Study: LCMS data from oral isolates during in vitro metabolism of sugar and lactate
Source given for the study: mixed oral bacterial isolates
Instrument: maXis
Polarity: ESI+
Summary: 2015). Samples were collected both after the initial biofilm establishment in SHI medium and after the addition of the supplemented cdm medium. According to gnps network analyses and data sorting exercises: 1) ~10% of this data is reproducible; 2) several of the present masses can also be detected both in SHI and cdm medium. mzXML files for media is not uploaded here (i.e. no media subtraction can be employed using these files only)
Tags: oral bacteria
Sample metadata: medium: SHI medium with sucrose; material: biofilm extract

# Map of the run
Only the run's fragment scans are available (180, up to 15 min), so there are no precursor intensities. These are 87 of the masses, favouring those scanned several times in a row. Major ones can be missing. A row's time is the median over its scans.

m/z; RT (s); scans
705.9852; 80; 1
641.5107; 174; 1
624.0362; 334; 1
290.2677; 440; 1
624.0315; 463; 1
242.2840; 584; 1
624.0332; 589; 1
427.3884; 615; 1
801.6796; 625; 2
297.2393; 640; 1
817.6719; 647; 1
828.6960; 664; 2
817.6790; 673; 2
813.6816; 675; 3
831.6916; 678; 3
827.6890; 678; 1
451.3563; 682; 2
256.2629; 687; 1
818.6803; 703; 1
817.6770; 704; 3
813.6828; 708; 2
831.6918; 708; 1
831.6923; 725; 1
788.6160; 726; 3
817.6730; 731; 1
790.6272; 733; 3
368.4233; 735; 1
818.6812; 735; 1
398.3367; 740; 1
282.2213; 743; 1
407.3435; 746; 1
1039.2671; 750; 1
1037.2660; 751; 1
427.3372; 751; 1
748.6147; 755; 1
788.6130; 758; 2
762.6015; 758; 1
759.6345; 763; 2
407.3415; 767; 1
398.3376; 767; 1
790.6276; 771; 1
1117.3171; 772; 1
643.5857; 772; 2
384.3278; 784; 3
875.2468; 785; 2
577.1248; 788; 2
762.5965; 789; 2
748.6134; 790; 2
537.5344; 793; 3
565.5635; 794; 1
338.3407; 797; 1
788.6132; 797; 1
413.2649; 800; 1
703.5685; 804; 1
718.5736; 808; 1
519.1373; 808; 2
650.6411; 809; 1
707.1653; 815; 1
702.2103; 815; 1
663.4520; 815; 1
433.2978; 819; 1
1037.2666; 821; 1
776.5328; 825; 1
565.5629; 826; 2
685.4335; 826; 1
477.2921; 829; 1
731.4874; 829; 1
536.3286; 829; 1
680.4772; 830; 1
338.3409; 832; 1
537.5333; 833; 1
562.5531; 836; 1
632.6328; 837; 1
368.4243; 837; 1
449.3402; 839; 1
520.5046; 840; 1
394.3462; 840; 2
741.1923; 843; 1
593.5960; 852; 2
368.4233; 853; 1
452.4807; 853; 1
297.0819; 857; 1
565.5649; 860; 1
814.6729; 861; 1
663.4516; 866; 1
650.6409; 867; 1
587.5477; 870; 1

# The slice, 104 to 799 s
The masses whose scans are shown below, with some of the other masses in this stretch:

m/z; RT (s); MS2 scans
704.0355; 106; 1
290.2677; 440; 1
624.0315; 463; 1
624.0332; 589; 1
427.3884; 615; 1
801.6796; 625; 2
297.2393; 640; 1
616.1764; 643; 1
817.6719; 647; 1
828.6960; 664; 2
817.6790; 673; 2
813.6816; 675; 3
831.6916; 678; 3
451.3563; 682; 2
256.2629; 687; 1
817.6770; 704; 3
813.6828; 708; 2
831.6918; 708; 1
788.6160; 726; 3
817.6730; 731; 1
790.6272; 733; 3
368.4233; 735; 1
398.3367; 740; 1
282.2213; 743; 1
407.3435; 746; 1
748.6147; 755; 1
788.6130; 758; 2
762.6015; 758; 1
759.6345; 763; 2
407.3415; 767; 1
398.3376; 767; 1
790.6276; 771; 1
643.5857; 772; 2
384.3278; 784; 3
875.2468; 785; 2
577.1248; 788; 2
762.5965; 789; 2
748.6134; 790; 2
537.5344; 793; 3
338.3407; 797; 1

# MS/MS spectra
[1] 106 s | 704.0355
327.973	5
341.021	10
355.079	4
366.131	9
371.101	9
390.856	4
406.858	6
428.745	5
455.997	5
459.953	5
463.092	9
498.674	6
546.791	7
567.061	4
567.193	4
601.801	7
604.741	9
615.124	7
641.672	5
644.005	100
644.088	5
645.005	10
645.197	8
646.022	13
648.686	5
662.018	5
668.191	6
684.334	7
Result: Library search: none. Candidate ion formulas, none certain: C19H22F3NO22P+ 1.00. Neutral losses: C2H4O2 to 644.005.

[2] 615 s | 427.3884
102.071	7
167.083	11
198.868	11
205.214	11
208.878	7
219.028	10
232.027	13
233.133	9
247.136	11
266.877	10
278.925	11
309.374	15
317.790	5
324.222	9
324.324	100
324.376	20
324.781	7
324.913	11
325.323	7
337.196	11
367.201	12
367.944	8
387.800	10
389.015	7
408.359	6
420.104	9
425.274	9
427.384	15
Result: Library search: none. Candidate ion formulas, none certain: C25H51N2O3+ 0.09.

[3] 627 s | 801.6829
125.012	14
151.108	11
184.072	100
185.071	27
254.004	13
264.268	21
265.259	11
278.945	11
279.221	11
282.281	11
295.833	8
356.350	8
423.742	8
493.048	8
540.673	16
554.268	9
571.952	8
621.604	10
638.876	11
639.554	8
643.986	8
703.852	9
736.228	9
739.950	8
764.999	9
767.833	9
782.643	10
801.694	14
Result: Level 3: SM 41:1;O2 | C46H93N2O6P | [M+H]+.

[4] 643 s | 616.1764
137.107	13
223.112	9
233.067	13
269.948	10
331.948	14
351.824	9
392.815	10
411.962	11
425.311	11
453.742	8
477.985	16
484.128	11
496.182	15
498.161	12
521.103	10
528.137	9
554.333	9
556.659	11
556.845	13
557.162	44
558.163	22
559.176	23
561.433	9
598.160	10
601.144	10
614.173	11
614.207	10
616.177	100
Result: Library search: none. No confident formula. Neutral losses: H2O to 598.160, C5H8O4 to 484.128.

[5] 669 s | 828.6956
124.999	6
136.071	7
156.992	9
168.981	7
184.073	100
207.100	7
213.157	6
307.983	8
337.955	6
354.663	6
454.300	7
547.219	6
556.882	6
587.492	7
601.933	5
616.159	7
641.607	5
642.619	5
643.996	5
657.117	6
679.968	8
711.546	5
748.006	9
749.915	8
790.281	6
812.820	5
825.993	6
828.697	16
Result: Best ion formula, uncertain: C47H95N3O6P+. Another ion of the same compound would help confirm this.

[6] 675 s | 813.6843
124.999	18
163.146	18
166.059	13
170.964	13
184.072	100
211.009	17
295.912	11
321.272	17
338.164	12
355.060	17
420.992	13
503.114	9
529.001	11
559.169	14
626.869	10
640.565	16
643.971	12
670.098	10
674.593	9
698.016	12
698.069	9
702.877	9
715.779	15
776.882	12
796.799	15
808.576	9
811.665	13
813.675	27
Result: Lipid: SM 42:2;O2 (C47H93N2O6P, [M+H]+).

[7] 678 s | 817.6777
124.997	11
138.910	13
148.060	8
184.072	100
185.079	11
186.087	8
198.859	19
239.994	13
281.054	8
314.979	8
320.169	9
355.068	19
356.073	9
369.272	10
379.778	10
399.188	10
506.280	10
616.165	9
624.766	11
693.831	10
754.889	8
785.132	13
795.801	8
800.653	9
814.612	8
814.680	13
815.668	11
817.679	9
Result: A weak lead: PC O-38:2, C46H90NO7P, [M+NH4]+.

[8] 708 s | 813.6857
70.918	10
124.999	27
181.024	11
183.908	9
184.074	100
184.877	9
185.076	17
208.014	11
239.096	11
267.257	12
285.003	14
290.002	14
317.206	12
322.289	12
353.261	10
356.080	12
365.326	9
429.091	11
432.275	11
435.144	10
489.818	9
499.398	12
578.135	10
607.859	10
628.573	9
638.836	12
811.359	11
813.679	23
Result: Lipid: SM 42:2;O2 (C47H93N2O6P, [M+H]+).

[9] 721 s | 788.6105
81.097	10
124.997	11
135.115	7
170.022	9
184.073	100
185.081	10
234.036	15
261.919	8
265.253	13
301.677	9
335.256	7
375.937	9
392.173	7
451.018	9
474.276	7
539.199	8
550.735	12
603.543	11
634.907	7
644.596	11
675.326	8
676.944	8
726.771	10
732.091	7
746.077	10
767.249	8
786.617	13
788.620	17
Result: Likely formula C44H86NO8P ([M+H]+, ion C44H87NO8P+). Likely class: Glycerophospholipids. This scan alone may not settle the call.

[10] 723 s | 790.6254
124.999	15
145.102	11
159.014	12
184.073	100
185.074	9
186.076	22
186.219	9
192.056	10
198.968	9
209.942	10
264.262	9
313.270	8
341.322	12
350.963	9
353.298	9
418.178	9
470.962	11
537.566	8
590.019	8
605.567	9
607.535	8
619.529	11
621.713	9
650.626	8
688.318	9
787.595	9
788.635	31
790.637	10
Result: Best ion formula, uncertain: C44H87NO8P+. What was isolated is the M+2 isotope of that ion.

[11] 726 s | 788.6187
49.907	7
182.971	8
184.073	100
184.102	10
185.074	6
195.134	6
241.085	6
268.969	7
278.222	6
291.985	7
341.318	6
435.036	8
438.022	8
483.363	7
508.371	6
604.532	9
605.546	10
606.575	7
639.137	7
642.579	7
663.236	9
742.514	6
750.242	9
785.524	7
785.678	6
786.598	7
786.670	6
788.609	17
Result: [M+H]+ of PC 36:1, C44H86NO8P (rule-based lipid annotation). Only the total of carbons and double bonds is known.

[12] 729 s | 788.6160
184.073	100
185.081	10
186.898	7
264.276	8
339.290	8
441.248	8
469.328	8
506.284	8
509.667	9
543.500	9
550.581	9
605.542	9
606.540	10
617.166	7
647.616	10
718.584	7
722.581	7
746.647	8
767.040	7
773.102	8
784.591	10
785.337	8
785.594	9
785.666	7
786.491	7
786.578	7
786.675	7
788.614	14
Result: PC 36:1, C44H86NO8P, [M+H]+; phosphatidylcholine by its class-specific fragments.

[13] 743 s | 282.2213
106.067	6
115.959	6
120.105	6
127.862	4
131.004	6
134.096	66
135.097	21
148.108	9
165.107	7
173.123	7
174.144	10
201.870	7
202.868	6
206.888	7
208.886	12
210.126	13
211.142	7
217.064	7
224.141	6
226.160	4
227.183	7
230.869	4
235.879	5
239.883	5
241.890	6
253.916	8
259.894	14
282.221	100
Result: Best ion formula, uncertain: C20H28N+.

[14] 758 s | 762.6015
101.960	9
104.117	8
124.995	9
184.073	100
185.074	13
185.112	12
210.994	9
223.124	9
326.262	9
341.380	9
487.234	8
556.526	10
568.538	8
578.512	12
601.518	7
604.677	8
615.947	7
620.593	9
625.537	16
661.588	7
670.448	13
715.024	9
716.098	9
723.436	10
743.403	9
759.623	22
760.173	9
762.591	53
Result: PC 34:0, C42H84NO8P, [M+H]+; phosphatidylcholine by its class-specific fragments. Only the total of carbons and double bonds is known.

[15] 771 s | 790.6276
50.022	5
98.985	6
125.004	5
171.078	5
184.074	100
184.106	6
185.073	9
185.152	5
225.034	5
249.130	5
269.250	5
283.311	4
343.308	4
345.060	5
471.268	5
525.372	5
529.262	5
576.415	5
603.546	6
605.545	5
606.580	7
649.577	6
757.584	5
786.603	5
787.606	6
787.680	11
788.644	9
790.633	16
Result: Best ion formula, uncertain: C44H89NO8P+.

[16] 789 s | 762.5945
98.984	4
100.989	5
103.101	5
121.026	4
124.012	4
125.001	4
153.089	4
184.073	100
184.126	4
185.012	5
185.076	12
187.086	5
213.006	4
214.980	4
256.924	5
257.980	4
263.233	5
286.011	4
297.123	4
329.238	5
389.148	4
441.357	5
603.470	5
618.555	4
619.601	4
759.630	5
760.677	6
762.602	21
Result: A weak lead: PC 34:0, C42H84NO8P, [M+H]+. This scan alone may not settle the call.

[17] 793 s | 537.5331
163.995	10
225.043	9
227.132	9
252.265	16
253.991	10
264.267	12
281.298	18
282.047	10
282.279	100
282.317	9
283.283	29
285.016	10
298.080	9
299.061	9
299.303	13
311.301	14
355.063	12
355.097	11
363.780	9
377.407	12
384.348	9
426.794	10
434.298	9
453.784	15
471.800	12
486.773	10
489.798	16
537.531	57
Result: Best ion formula, uncertain: C34H69N2O2+. This scan alone may not settle the call.

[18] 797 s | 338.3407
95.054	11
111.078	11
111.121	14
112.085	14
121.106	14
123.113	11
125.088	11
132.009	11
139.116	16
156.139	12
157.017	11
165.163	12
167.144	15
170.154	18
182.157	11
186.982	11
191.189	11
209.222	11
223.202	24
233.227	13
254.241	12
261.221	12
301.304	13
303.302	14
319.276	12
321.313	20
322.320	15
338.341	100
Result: Best ion formula, uncertain: C22H44NO+.

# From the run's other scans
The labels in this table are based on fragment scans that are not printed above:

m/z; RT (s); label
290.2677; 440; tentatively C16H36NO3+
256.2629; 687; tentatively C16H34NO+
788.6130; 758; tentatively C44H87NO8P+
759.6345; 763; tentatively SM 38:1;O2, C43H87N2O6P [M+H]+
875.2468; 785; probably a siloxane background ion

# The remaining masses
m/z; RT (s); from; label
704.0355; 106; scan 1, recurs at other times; unassigned (perhaps background, or a peak's tail)
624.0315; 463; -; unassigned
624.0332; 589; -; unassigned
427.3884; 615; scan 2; unassigned
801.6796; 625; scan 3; SM 41:1;O2, C46H93N2O6P [M+H]+
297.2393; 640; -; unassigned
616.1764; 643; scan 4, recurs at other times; unassigned (perhaps background, or a peak's tail)
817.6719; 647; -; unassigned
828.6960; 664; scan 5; tentatively C47H95N3O6P+
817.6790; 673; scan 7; tentatively PC O-38:2, C46H90NO7P [M+NH4]+
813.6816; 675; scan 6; SM 42:2;O2, C47H93N2O6P [M+H]+
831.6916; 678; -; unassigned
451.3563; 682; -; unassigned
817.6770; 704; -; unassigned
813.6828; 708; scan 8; SM 42:2;O2, C47H93N2O6P [M+H]+
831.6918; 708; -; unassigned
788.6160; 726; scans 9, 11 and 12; PC 36:1, C44H86NO8P [M+H]+
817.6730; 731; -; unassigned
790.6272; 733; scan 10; perhaps an isotope peak of C44H87NO8P+
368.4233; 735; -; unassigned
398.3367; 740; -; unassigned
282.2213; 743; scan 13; tentatively C20H28N+
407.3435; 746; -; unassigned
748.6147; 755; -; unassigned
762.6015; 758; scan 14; PC 34:0, C42H84NO8P [M+H]+
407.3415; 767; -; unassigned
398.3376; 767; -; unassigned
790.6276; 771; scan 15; tentatively C44H89NO8P+
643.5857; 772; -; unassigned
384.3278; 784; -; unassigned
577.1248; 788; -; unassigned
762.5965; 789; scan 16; tentatively PC 34:0, C42H84NO8P [M+H]+
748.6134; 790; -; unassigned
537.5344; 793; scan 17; tentatively C34H69N2O2+
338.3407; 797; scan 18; tentatively C22H44NO+